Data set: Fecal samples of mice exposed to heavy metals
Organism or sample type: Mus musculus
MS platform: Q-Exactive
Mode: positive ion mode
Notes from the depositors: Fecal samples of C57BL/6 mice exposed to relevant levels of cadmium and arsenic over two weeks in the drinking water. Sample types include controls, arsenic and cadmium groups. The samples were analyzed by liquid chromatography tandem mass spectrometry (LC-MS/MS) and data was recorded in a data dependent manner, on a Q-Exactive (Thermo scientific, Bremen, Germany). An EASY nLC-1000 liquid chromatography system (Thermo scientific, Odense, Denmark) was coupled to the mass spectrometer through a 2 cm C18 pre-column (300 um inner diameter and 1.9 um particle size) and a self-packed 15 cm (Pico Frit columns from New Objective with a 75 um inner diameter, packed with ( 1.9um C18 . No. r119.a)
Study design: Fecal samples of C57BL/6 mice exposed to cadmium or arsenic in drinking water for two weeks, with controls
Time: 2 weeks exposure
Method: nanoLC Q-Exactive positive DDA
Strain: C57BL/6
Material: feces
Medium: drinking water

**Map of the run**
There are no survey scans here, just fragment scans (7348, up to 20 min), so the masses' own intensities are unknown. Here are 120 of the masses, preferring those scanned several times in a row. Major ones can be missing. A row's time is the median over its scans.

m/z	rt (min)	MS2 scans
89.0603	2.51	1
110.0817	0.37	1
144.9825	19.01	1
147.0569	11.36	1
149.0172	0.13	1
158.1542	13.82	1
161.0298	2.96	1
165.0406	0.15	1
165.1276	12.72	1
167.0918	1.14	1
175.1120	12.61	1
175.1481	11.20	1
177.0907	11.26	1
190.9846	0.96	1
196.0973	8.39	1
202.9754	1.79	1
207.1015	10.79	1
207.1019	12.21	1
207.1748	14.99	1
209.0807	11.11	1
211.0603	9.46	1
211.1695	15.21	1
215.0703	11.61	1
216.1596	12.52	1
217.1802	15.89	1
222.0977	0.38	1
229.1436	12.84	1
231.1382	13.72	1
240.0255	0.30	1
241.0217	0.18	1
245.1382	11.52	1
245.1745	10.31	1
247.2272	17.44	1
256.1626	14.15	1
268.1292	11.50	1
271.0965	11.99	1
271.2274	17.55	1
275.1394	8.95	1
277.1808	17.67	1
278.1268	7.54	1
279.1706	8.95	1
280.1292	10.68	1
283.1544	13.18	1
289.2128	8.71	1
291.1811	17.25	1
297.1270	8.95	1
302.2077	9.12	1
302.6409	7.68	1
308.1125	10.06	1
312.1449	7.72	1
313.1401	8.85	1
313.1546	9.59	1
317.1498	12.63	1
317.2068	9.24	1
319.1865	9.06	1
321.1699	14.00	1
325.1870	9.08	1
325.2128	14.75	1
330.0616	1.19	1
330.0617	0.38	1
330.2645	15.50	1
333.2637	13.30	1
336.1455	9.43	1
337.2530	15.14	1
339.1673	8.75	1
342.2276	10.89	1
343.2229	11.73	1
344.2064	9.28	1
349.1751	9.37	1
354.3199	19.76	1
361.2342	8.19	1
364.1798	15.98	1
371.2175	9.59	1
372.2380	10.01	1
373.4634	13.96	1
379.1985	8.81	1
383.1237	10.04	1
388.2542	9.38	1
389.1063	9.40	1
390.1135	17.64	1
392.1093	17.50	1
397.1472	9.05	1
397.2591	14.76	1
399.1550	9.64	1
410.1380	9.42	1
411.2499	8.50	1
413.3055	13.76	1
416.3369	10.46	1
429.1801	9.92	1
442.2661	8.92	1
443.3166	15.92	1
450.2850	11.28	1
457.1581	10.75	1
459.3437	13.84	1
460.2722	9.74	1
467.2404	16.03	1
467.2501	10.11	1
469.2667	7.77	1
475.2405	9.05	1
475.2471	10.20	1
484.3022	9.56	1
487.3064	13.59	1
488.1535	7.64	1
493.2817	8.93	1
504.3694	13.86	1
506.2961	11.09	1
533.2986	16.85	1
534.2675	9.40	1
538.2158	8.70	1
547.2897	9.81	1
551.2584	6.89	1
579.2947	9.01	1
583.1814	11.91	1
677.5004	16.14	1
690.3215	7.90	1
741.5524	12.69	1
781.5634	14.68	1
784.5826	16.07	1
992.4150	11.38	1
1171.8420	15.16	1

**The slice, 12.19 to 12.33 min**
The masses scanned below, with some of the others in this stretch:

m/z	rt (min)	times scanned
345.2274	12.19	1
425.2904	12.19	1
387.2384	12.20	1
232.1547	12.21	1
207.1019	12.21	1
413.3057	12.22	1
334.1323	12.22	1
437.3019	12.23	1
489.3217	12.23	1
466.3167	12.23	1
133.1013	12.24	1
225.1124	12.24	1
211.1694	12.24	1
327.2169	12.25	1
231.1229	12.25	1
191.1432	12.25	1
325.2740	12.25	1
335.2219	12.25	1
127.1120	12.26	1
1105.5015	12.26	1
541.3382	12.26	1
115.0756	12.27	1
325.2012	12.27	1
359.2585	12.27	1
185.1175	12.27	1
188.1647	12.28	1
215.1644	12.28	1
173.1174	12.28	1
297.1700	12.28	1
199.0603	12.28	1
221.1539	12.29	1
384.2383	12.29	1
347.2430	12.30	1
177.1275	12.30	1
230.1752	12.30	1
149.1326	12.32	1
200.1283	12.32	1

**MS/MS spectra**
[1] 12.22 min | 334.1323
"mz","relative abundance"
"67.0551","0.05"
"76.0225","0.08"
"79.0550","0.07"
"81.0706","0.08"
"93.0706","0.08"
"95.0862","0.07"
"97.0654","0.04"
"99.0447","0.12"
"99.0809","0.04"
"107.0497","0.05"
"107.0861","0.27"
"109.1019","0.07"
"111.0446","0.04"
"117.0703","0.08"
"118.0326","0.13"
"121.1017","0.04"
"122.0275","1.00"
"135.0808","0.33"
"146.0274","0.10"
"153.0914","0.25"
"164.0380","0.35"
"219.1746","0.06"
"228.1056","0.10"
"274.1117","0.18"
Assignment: Ion C14H24NO6S+, likely [M+H]+ of C14H23NO6S; structure open. Confidence 0.95.
Peak assignments:
274.1117 C12H20NO4S+ (loss of C2H4O2)
228.1056 C11H18NO2S+
164.0380 C5H10NO3S+
153.0914 C9H13O2+
146.0274 C5H8NO2S+
135.0808 C9H11O+
122.0275 C3H8NO2S+
121.1017 C9H13+
118.0326 C4H8NOS+
117.0703 C9H9+
111.0446 C6H7O2+
109.1019 C8H13+
107.0861 C8H11+
107.0497 C7H7O+
99.0809 C6H11O+
99.0447 C5H7O2+
97.0654 C6H9O+
95.0862 C7H11+
93.0706 C7H9+
81.0706 C6H9+
79.0550 C6H7+
76.0225 C2H6NS+
67.0551 C5H7+
Possible structures for C14H23NO6S [M+H]+ (probability):
CC(=O)NC(CSC1CC(=O)OC1CCCCCO)C(=O)O (0.08)
CCCCC(O)C1OC(=O)CC1SCC(NC(C)=O)C(=O)O (in silico) (0.03)
none of these (0.89)

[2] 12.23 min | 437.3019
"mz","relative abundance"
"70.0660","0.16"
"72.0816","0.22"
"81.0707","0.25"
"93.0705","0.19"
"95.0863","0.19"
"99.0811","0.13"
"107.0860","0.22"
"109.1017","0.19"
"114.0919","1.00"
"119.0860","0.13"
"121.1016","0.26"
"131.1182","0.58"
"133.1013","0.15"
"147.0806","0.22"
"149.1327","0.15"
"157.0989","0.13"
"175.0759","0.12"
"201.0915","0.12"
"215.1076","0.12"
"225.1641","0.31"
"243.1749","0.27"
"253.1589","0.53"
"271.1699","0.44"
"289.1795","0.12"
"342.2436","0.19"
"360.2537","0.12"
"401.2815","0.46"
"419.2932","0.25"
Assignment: Ion C24H41N2O5+, likely [M+H]+ of C24H40N2O5; structure open. Confidence 0.94.
Peak assignments:
419.2932 C24H39N2O4+ (loss of H2O)
401.2815 C24H37N2O3+ (loss of 2 H2O)
360.2537 C22H34NO3+ (loss of C2H7NO2)
342.2436 C22H32NO2+
289.1795 C18H25O3+
243.1749 C17H23O+
225.1641 C17H21+
215.1076 C14H15O2+
201.0915 C13H13O2+
175.0759 C11H11O2+
149.1327 C11H17+
147.0806 C10H11O+
133.1013 C10H13+
131.1182 C6H15N2O+
121.1016 C9H13+
119.0860 C9H11+
114.0919 C6H12NO+
109.1017 C8H13+
107.0860 C8H11+
99.0811 C6H11O+
95.0863 C7H11+
93.0705 C7H9+
81.0707 C6H9+
72.0816 C4H10N+
70.0660 C4H8N+

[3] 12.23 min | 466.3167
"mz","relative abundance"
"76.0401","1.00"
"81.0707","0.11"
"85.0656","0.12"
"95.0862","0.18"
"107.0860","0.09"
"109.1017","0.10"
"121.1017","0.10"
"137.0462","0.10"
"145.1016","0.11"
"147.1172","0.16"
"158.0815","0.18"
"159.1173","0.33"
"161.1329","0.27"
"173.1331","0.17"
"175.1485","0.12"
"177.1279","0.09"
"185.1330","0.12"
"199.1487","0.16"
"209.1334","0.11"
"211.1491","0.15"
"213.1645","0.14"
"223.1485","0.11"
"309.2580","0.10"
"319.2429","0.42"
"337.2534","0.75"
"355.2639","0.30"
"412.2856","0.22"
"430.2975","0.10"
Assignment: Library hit: glycocholic acid; C26H43NO6; [M+H]+; C1C2C(C(O)CC3CC(O)CCC32C)C2CCC(C(C)CCC(O)=NCC(=O)O)C2(C)C1O. The spectrum does not separate it from glycohyocholic acid (CC(CCC(=O)NCC(=O)O)C1CCC2C3C(O)C(O)C4CC(O)CCC4(C)C3CCC12C).
Peak assignments:
430.2975 C26H40NO4+ (loss of 2 H2O)
412.2856 C26H38NO3+ (loss of 3 H2O)
355.2639 C24H35O2+
337.2534 C24H33O+
319.2429 C24H31+
223.1485 C17H19+
213.1645 C16H21+
211.1491 C16H19+
209.1334 C16H17+
199.1487 C15H19+
185.1330 C14H17+
175.1485 C13H19+
161.1329 C12H17+
159.1173 C12H15+
158.0815 C7H12NO3+
147.1172 C11H15+
145.1016 C11H13+
121.1017 C9H13+
109.1017 C8H13+
107.0860 C8H11+
95.0862 C7H11+
85.0656 C5H9O+
81.0707 C6H9+
76.0401 C2H6NO2+

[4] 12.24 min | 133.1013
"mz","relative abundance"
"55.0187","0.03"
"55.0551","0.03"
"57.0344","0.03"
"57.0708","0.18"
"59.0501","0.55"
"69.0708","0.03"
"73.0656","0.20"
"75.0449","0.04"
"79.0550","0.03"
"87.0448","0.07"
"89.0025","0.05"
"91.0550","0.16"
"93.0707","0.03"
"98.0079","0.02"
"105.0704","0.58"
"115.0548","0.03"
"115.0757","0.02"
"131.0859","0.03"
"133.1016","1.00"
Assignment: Composition C10H13+; not identified further. Confidence 1.00.
Peak assignments:
133.1016 C10H13+ precursor
105.0704 C8H9+ (loss of C2H4)
93.0707 C7H9+ (loss of C3H4)
91.0550 C7H7+ (loss of C3H6)
79.0550 C6H7+ (loss of C4H6)
69.0708 C5H9+ (loss of C5H4)
57.0708 C4H9+ (loss of C6H4)
55.0551 C4H7+ (loss of C6H6)

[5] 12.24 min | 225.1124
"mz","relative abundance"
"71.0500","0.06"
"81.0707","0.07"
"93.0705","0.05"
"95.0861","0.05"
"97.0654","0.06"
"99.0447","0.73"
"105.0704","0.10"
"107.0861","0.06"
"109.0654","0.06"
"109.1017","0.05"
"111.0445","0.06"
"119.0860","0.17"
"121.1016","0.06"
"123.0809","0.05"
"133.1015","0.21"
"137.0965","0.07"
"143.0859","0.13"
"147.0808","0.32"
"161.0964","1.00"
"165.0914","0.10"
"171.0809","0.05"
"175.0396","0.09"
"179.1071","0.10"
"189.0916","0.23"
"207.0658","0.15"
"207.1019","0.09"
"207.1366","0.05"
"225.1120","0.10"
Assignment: Composition C12H17O4+; not identified further. Confidence 1.00.
Peak assignments:
225.1120 C12H17O4+ precursor
207.1019 C12H15O3+ (loss of H2O)
189.0916 C12H13O2+ (loss of 2 H2O)
179.1071 C11H15O2+ (loss of CH2O2)
171.0809 C12H11O+ (loss of 3 H2O)
165.0914 C10H13O2+ (loss of C2H4O2)
161.0964 C11H13O+ (loss of CH2O2 + H2O)
147.0808 C10H11O+ (loss of C2H6O3)
143.0859 C11H11+
137.0965 C9H13O+ (loss of C3H4O3)
133.1015 C10H13+ (loss of C2H4O4)
123.0809 C8H11O+
121.1016 C9H13+
119.0860 C9H11+
111.0445 C6H7O2+
109.1017 C8H13+
109.0654 C7H9O+
107.0861 C8H11+
105.0704 C8H9+
99.0447 C5H7O2+
97.0654 C6H9O+
95.0861 C7H11+
93.0705 C7H9+
81.0707 C6H9+
71.0500 C4H7O+

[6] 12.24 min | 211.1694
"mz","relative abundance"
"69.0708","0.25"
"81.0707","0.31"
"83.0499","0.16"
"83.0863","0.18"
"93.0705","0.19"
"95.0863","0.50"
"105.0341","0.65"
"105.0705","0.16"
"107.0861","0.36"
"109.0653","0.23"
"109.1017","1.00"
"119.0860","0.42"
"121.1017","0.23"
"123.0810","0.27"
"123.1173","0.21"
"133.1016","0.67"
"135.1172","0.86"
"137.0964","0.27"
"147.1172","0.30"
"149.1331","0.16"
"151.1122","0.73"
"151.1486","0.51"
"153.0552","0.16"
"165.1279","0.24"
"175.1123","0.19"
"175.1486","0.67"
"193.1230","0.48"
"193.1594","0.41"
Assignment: Ion C13H23O2+, likely [M+H]+ of C13H22O2; structure open. Confidence 0.80.
Peak assignments:
193.1594 C13H21O+ (loss of H2O)
175.1486 C13H19+ (loss of 2 H2O)
165.1279 C11H17O+ (loss of C2H6O)
151.1486 C11H19+ (loss of C2H4O2)
151.1122 C10H15O+ (loss of C3H8O)
149.1331 C11H17+ (loss of C2H6O2)
147.1172 C11H15+
137.0964 C9H13O+ (loss of C4H10O)
135.1172 C10H15+ (loss of C3H8O2)
133.1016 C10H13+
123.1173 C9H15+ (loss of C4H8O2)
123.0810 C8H11O+ (loss of C5H12O)
121.1017 C9H13+ (loss of C4H10O2)
109.1017 C8H13+
109.0653 C7H9O+
107.0861 C8H11+
105.0705 C8H9+
95.0863 C7H11+
93.0705 C7H9+
83.0863 C6H11+
83.0499 C5H7O+
81.0707 C6H9+
69.0708 C5H9+

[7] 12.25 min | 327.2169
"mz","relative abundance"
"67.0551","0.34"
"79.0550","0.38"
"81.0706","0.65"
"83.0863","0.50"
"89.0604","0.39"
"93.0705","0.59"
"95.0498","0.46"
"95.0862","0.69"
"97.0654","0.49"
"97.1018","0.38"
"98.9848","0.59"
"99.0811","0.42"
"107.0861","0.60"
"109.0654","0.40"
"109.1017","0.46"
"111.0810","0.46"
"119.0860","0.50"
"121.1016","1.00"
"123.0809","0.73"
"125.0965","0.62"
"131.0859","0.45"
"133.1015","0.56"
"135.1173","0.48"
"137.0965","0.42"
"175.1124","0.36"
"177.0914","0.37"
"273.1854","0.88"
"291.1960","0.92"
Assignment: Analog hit: FA 18:3;O2 | [M+H-H2O]+ | delta +34.0055 | +H2O2. That gives C18H31O5+. Treat the relationship as a lead only.
Peak assignments:
137.0965 C9H13O+
135.1173 C10H15+
133.1015 C10H13+
131.0859 C10H11+
125.0965 C8H13O+
123.0809 C8H11O+
121.1016 C9H13+
119.0860 C9H11+
111.0810 C7H11O+
109.1017 C8H13+
109.0654 C7H9O+
107.0861 C8H11+
97.1018 C7H13+
97.0654 C6H9O+
95.0862 C7H11+
95.0498 C6H7O+
93.0705 C7H9+
83.0863 C6H11+
81.0706 C6H9+
79.0550 C6H7+
67.0551 C5H7+

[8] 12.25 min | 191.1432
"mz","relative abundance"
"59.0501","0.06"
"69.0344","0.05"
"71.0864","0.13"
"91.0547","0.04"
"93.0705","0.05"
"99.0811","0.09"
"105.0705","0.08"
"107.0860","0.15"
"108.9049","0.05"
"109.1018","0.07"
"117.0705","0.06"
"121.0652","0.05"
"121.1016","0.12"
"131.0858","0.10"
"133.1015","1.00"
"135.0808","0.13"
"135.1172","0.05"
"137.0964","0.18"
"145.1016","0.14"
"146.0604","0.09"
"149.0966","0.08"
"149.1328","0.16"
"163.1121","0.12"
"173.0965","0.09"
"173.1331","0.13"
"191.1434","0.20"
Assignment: Composition C13H19O+; not identified further. Confidence 1.00.
Peak assignments:
191.1434 C13H19O+ precursor
173.1331 C13H17+ (loss of H2O)
163.1121 C11H15O+ (loss of C2H4)
149.1328 C11H17+ (loss of C2H2O)
149.0966 C10H13O+ (loss of C3H6)
145.1016 C11H13+ (loss of C2H6O)
137.0964 C9H13O+ (loss of C4H6)
135.1172 C10H15+ (loss of C3H4O)
135.0808 C9H11O+ (loss of C4H8)
133.1015 C10H13+ (loss of C3H6O)
131.0858 C10H11+ (loss of C3H8O)
121.1016 C9H13+ (loss of C4H6O)
121.0652 C8H9O+ (loss of C5H10)
117.0705 C9H9+ (loss of C4H10O)
109.1018 C8H13+ (loss of C5H6O)
107.0860 C8H11+ (loss of C5H8O)
105.0705 C8H9+ (loss of C5H10O)
99.0811 C6H11O+ (loss of C7H8)
93.0705 C7H9+ (loss of C6H10O)
91.0547 C7H7+
71.0864 C5H11+
69.0344 C4H5O+
59.0501 C3H7O+

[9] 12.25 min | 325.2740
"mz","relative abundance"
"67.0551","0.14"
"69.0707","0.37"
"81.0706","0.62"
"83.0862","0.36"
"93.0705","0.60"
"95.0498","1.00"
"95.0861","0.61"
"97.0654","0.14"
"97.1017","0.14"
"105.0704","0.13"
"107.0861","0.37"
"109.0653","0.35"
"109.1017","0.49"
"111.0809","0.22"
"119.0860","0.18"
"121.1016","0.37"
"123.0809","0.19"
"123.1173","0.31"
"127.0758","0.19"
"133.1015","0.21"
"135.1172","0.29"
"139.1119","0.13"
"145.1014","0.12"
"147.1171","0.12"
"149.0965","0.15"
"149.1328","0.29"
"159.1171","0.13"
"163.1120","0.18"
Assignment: Composition C20H37O3+; not identified further. Confidence 1.00.
Peak assignments:
163.1120 C11H15O+
159.1171 C12H15+
149.1328 C11H17+
149.0965 C10H13O+
147.1171 C11H15+
145.1014 C11H13+
139.1119 C9H15O+
135.1172 C10H15+
133.1015 C10H13+
127.0758 C7H11O2+
123.1173 C9H15+
123.0809 C8H11O+
121.1016 C9H13+
119.0860 C9H11+
111.0809 C7H11O+
109.1017 C8H13+
109.0653 C7H9O+
107.0861 C8H11+
105.0704 C8H9+
97.1017 C7H13+
97.0654 C6H9O+
95.0861 C7H11+
95.0498 C6H7O+
93.0705 C7H9+
83.0862 C6H11+
81.0706 C6H9+
69.0707 C5H9+
67.0551 C5H7+

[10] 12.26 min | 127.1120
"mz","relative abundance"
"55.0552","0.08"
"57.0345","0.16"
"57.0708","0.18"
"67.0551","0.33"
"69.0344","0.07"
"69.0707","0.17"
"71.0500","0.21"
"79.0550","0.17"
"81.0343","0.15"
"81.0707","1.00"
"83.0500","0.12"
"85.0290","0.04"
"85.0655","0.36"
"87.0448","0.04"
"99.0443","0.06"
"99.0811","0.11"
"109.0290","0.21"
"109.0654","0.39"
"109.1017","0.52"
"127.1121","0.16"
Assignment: Composition C8H15O+; not identified further. Possibly formed in the source. Confidence 1.00.
Peak assignments:
127.1121 C8H15O+ precursor
109.1017 C8H13+ (loss of H2O)
99.0811 C6H11O+ (loss of C2H4)
85.0655 C5H9O+ (loss of C3H6)
83.0500 C5H7O+ (loss of C3H8)
81.0707 C6H9+ (loss of C2H6O)
79.0550 C6H7+
71.0500 C4H7O+ (loss of C4H8)
69.0707 C5H9+ (loss of C3H6O)
69.0344 C4H5O+ (loss of C4H10)
67.0551 C5H7+ (loss of C3H8O)
57.0708 C4H9+ (loss of C4H6O)
57.0345 C3H5O+ (loss of C5H10)
55.0552 C4H7+ (loss of C4H8O)

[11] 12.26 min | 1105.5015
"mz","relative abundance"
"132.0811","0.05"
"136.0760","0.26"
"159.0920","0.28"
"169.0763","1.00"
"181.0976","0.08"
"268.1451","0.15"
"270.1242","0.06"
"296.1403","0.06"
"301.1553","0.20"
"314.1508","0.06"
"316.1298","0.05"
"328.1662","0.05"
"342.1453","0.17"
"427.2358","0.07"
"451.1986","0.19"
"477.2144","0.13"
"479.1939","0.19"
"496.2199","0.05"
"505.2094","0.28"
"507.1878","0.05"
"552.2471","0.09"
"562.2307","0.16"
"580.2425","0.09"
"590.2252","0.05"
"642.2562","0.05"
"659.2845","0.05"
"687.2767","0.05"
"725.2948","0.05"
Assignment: C56H69N10O14+ fits the precursor's mass; [M+H]+ of C56H68N10O14. Structure not assigned.
Peak assignments:
316.1298 C16H18N3O4+
314.1508 C17H20N3O3+
301.1553 C17H21N2O3+
296.1403 C17H18N3O2+
270.1242 C15H16N3O2+
268.1451 C16H18N3O+
181.0976 C9H13N2O2+
169.0763 C11H9N2+
159.0920 C10H11N2+
136.0760 C8H10NO+
132.0811 C9H10N+

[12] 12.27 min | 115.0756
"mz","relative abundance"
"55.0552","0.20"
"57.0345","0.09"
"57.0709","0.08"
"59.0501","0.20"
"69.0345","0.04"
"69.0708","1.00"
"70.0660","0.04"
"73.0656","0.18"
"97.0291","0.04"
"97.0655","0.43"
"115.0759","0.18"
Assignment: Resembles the [M+H]+ spectrum of Mevalolactone (CC1(O)CCOC(=O)C1, m/z 131.0703); the precursor differs by -O. Ion C6H11O2+, neutral C6H10O2. Suggests one oxygen fewer (a deoxy form). The formula is firmer than the structure.
Peak assignments:
115.0759 C6H11O2+ precursor
97.0655 C6H9O+ (loss of H2O)
73.0656 C4H9O+ (loss of C2H2O)
69.0708 C5H9+ (loss of CH2O2)
69.0345 C4H5O+ (loss of C2H6O)
59.0501 C3H7O+ (loss of C3H4O)
57.0709 C4H9+ (loss of C2H2O2)
55.0552 C4H7+ (loss of C2H4O2)

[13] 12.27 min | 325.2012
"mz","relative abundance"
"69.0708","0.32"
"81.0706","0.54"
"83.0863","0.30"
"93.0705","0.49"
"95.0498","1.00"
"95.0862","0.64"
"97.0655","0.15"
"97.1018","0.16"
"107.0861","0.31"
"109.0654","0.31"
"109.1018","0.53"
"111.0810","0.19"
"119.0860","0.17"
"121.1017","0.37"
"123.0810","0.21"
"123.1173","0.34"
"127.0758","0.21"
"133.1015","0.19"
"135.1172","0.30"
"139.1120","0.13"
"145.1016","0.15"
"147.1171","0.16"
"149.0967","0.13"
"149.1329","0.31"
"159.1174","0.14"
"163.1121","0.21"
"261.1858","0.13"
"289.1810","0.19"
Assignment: Composition C18H29O5+; not identified further. Confidence 0.98.
Peak assignments:
289.1810 C18H25O3+ (loss of 2 H2O)
261.1858 C17H25O2+ (loss of CH2O2 + H2O)
163.1121 C11H15O+
159.1174 C12H15+
149.1329 C11H17+
149.0967 C10H13O+
147.1171 C11H15+
145.1016 C11H13+
139.1120 C9H15O+
135.1172 C10H15+
133.1015 C10H13+
127.0758 C7H11O2+
123.1173 C9H15+
123.0810 C8H11O+
121.1017 C9H13+
119.0860 C9H11+
111.0810 C7H11O+
109.1018 C8H13+
109.0654 C7H9O+
107.0861 C8H11+
97.1018 C7H13+
97.0655 C6H9O+
95.0862 C7H11+
95.0498 C6H7O+
93.0705 C7H9+
83.0863 C6H11+
81.0706 C6H9+
69.0708 C5H9+

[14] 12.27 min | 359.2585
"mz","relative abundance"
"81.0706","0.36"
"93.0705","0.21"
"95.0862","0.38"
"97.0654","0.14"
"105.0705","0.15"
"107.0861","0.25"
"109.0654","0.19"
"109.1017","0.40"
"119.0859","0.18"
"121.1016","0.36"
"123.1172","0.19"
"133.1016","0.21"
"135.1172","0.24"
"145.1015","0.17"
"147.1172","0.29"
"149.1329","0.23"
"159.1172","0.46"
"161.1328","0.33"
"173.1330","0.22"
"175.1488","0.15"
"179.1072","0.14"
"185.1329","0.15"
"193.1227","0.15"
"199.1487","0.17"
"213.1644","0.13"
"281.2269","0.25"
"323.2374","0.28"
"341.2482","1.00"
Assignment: Level 3: related to the [M+H-H2O]+ ion of Deoxycholic acid, CC(CCC(=O)O)C1CCC2C3CCC4CC(O)CCC4(C)C3CC(O)C12C, with -CH4 (-16.0313 Da). Ion formula C23H35O3+. The link is tentative.
Peak assignments:
341.2482 C23H33O2+ (loss of H2O)
323.2374 C23H31O+ (loss of 2 H2O)
199.1487 C15H19+
193.1227 C12H17O2+
185.1329 C14H17+
175.1488 C13H19+
173.1330 C13H17+
161.1328 C12H17+
159.1172 C12H15+
149.1329 C11H17+
147.1172 C11H15+
145.1015 C11H13+
135.1172 C10H15+
133.1016 C10H13+
123.1172 C9H15+
121.1016 C9H13+
119.0859 C9H11+
109.1017 C8H13+
107.0861 C8H11+
105.0705 C8H9+
95.0862 C7H11+
93.0705 C7H9+
81.0706 C6H9+

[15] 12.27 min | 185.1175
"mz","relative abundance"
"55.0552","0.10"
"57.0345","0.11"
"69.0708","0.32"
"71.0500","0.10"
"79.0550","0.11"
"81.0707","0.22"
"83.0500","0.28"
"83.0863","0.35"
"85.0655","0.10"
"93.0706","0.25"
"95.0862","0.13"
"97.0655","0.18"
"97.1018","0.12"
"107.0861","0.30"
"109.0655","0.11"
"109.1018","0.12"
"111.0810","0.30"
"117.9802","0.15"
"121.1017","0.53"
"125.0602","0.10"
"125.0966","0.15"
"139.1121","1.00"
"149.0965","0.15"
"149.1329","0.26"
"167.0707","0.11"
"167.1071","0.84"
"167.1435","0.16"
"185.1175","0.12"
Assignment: Ion C10H17O3+, likely [M+H]+ of C10H16O3; structure open. Confidence 0.91.
Peak assignments:
185.1175 C10H17O3+ precursor
167.1071 C10H15O2+ (loss of H2O)
149.0965 C10H13O+ (loss of 2 H2O)
139.1121 C9H15O+ (loss of CH2O2)
125.0966 C8H13O+ (loss of C2H4O2)
125.0602 C7H9O2+ (loss of C3H8O)
121.1017 C9H13+ (loss of CH2O2 + H2O)
111.0810 C7H11O+ (loss of C3H6O2)
109.1018 C8H13+ (loss of C2H4O3)
109.0655 C7H9O+ (loss of C3H8O2)
107.0861 C8H11+ (loss of C2H6O3)
97.1018 C7H13+ (loss of C3H4O3)
97.0655 C6H9O+ (loss of C4H8O2)
95.0862 C7H11+ (loss of C3H6O3)
93.0706 C7H9+ (loss of C3H8O3)
85.0655 C5H9O+
83.0863 C6H11+
83.0500 C5H7O+
81.0707 C6H9+
79.0550 C6H7+
71.0500 C4H7O+
69.0708 C5H9+
57.0345 C3H5O+
55.0552 C4H7+

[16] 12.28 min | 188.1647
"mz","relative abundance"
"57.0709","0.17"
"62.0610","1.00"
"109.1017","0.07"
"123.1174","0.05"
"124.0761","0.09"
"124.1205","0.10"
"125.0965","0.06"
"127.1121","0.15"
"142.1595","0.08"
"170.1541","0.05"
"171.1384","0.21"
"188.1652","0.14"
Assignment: Ion C10H22NO2+, likely [M+H]+ of C10H21NO2; structure open. Confidence 0.98.
Peak assignments:
188.1652 C10H22NO2+ precursor
171.1384 C10H19O2+ (loss of NH3)
170.1541 C10H20NO+ (loss of H2O)
142.1595 C9H20N+ (loss of CH2O2)
127.1121 C8H15O+ (loss of C2H7NO)
125.0965 C8H13O+
123.1174 C9H15+
109.1017 C8H13+
62.0610 C2H8NO+
57.0709 C4H9+
Possible structures for C10H21NO2 [M+H]+ (probability):
NAE 8:0, CCCCCCCC(=O)NCCO (0.49)
none of these (0.51)

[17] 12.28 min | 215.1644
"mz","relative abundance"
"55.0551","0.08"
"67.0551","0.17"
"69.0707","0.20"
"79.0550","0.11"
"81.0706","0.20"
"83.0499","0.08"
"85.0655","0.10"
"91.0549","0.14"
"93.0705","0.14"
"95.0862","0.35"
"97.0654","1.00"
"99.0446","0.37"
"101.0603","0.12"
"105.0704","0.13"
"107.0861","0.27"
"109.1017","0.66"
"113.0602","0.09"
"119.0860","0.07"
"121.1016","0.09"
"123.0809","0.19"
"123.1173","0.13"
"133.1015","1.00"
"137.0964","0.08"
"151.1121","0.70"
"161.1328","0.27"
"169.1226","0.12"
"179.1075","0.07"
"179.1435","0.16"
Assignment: Ion C12H23O3+, likely [M+H]+ of C12H22O3; structure open. Confidence 0.98.
Peak assignments:
179.1435 C12H19O+ (loss of 2 H2O)
169.1226 C10H17O2+ (loss of C2H6O)
161.1328 C12H17+ (loss of 3 H2O)
151.1121 C10H15O+
137.0964 C9H13O+
133.1015 C10H13+
123.1173 C9H15+ (loss of C3H8O3)
121.1016 C9H13+
119.0860 C9H11+
113.0602 C6H9O2+
109.1017 C8H13+
107.0861 C8H11+
105.0704 C8H9+
101.0603 C5H9O2+
99.0446 C5H7O2+
97.0654 C6H9O+
95.0862 C7H11+
93.0705 C7H9+
91.0549 C7H7+
85.0655 C5H9O+
83.0499 C5H7O+
81.0706 C6H9+
79.0550 C6H7+
69.0707 C5H9+
67.0551 C5H7+
55.0551 C4H7+

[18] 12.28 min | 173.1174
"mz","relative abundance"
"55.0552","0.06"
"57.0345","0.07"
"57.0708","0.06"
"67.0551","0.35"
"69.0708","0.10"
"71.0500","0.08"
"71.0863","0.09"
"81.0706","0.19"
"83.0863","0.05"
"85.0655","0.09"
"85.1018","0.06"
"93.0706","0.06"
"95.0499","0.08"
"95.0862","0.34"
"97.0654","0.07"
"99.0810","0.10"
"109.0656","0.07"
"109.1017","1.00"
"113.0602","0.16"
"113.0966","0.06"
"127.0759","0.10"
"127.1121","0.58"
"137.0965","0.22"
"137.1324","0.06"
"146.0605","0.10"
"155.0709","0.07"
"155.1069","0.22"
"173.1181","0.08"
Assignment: Ion C9H17O3+, likely [M+H]+ of C9H16O3; structure open. Confidence 0.95.
Peak assignments:
173.1181 C9H17O3+ precursor
155.1069 C9H15O2+ (loss of H2O)
137.0965 C9H13O+ (loss of 2 H2O)
127.1121 C8H15O+ (loss of CH2O2)
127.0759 C7H11O2+ (loss of C2H6O)
113.0966 C7H13O+ (loss of C2H4O2)
113.0602 C6H9O2+ (loss of C3H8O)
109.1017 C8H13+ (loss of CH2O2 + H2O)
109.0656 C7H9O+
99.0810 C6H11O+ (loss of C3H6O2)
97.0654 C6H9O+ (loss of C3H8O2)
95.0862 C7H11+ (loss of C2H6O3)
95.0499 C6H7O+
93.0706 C7H9+
85.1018 C6H13+ (loss of C3H4O3)
85.0655 C5H9O+ (loss of C4H8O2)
83.0863 C6H11+ (loss of C3H6O3)
81.0706 C6H9+ (loss of C3H8O3)
71.0863 C5H11+
71.0500 C4H7O+
69.0708 C5H9+
67.0551 C5H7+
57.0708 C4H9+
57.0345 C3H5O+
55.0552 C4H7+

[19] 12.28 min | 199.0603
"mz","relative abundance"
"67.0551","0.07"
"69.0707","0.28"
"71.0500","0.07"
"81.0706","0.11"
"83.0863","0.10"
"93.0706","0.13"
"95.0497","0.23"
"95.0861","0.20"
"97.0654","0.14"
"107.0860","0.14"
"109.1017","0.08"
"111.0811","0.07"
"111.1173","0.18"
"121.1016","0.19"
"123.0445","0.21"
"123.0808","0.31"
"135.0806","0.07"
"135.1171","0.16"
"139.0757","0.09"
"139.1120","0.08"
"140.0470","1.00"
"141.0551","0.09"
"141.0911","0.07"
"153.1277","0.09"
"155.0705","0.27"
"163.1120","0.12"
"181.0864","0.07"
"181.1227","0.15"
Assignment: Ion C9H11O5+, likely [M+H]+ of C9H10O5; structure open. Confidence 0.99.
Peak assignments:
155.0705 C8H11O3+ (loss of CO2)
141.0551 C7H9O3+ (loss of C2H2O2)
140.0470 C7H8O3+•
123.0445 C7H7O2+ (loss of C2H4O3)
111.0811 C7H11O+ (loss of C2O4)
97.0654 C6H9O+
95.0497 C6H7O+
93.0706 C7H9+
83.0863 C6H11+
81.0706 C6H9+
71.0500 C4H7O+
69.0707 C5H9+
67.0551 C5H7+
Possible structures for C9H10O5 [M+H]+ (probability):
Syringic acid, COc1cc(C(=O)O)cc(OC)c1O (0.18)
3-Hydroxy-4,5-dimethoxybenzoic acid, COc1cc(C(=O)O)cc(O)c1OC (0.08)
none of these (0.74)

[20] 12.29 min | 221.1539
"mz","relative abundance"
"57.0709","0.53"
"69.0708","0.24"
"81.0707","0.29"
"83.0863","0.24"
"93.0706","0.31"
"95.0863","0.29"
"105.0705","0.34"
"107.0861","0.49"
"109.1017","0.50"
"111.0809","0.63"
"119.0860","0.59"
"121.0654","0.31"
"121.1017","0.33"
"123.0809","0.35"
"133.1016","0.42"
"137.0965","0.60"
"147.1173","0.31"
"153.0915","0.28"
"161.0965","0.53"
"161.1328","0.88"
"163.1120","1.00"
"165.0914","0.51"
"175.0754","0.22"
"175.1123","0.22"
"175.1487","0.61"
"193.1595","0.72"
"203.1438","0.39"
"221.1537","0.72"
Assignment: Composition C14H21O2+; not identified further. Confidence 1.00.
Peak assignments:
221.1537 C14H21O2+ precursor
203.1438 C14H19O+ (loss of H2O)
193.1595 C13H21O+ (loss of CO)
175.1487 C13H19+ (loss of CH2O2)
175.1123 C12H15O+ (loss of C2H6O)
165.0914 C10H13O2+ (loss of C4H8)
163.1120 C11H15O+ (loss of C3H6O)
161.1328 C12H17+ (loss of C2H4O2)
161.0965 C11H13O+ (loss of C3H8O)
153.0915 C9H13O2+ (loss of C5H8)
147.1173 C11H15+ (loss of C3H6O2)
137.0965 C9H13O+ (loss of C5H8O)
133.1016 C10H13+ (loss of C4H8O2)
123.0809 C8H11O+ (loss of C6H10O)
121.1017 C9H13+
121.0654 C8H9O+
119.0860 C9H11+
111.0809 C7H11O+
109.1017 C8H13+
107.0861 C8H11+
105.0705 C8H9+
95.0863 C7H11+
93.0706 C7H9+
83.0863 C6H11+
81.0707 C6H9+
69.0708 C5H9+
57.0709 C4H9+

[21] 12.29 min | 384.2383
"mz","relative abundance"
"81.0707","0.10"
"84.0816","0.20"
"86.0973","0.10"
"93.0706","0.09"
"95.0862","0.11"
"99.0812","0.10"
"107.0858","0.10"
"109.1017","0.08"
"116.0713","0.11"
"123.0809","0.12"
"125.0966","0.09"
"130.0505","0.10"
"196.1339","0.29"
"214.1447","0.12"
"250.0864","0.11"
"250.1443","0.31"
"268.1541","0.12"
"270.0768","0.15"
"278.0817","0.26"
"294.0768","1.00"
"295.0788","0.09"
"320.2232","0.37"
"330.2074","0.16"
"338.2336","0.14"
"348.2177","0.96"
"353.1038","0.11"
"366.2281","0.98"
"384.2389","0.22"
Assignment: Ion C20H34NO6+, likely [M+H]+ of C20H33NO6; structure open. Confidence 0.75.
Peak assignments:
384.2389 C20H34NO6+ precursor
366.2281 C20H32NO5+ (loss of H2O)
348.2177 C20H30NO4+ (loss of 2 H2O)
338.2336 C19H32NO4+ (loss of CH2O2)
330.2074 C20H28NO3+ (loss of 3 H2O)
320.2232 C19H30NO3+ (loss of CH2O2 + H2O)
268.1541 C14H22NO4+
250.1443 C14H20NO3+
214.1447 C11H20NO3+
196.1339 C11H18NO2+
130.0505 C5H8NO3+
125.0966 C8H13O+
123.0809 C8H11O+
116.0713 C5H10NO2+
109.1017 C8H13+
107.0858 C8H11+
99.0812 C6H11O+
95.0862 C7H11+
93.0706 C7H9+
86.0973 C5H12N+
84.0816 C5H10N+
81.0707 C6H9+

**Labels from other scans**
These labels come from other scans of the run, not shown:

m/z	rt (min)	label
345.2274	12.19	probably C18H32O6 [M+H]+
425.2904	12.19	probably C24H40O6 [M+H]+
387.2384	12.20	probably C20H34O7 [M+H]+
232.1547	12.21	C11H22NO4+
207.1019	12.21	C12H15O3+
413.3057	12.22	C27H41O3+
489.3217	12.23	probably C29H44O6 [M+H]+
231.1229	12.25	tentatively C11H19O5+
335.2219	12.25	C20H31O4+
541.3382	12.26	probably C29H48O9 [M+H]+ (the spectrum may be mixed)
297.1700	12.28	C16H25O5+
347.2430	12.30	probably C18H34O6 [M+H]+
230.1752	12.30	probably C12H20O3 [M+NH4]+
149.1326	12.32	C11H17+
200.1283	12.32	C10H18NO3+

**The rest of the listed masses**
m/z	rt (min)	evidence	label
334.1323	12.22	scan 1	probably C14H23NO6S [M+H]+
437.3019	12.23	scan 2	probably C24H40N2O5 [M+H]+
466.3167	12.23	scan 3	putatively glycocholic acid or an isomer, C26H43NO6 [M+H]+
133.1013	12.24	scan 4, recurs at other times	C10H13+ (perhaps background, or a peak's tail)
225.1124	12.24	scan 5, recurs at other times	C12H17O4+ (perhaps background, or a peak's tail)
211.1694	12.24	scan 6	probably C13H22O2 [M+H]+
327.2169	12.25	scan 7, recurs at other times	C18H31O5+ (perhaps background, or a peak's tail)
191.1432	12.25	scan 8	C13H19O+
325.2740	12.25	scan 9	C20H37O3+
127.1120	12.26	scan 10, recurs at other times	C8H15O+ (perhaps background, or a peak's tail)
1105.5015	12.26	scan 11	probably C56H68N10O14 [M+H]+
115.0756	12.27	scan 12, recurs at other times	probably C6H10O2 [M+H]+ (perhaps background, or a peak's tail)
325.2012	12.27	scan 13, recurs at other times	C18H29O5+ (perhaps background, or a peak's tail)
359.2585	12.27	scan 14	C23H35O3+
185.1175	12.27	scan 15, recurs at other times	probably C10H16O3 [M+H]+ (perhaps background, or a peak's tail)
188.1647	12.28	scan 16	probably C10H21NO2 [M+H]+
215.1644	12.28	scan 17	probably C12H22O3 [M+H]+
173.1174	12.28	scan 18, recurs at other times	probably C9H16O3 [M+H]+ (perhaps background, or a peak's tail)
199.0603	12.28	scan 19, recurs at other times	probably C9H10O5 [M+H]+ (perhaps background, or a peak's tail)
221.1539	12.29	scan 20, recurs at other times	C14H21O2+ (perhaps background, or a peak's tail)
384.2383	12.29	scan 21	probably C20H33NO6 [M+H]+
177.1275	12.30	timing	probably [M+H-2H2O]+ of the molecule that gives 230.1752 (C12H20O3)

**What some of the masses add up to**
- At 12.30 min, 2 masses probably come from one molecule, C12H20O3: 230.1752 [M+NH4]+ and 177.1275 [M+H-2H2O]+.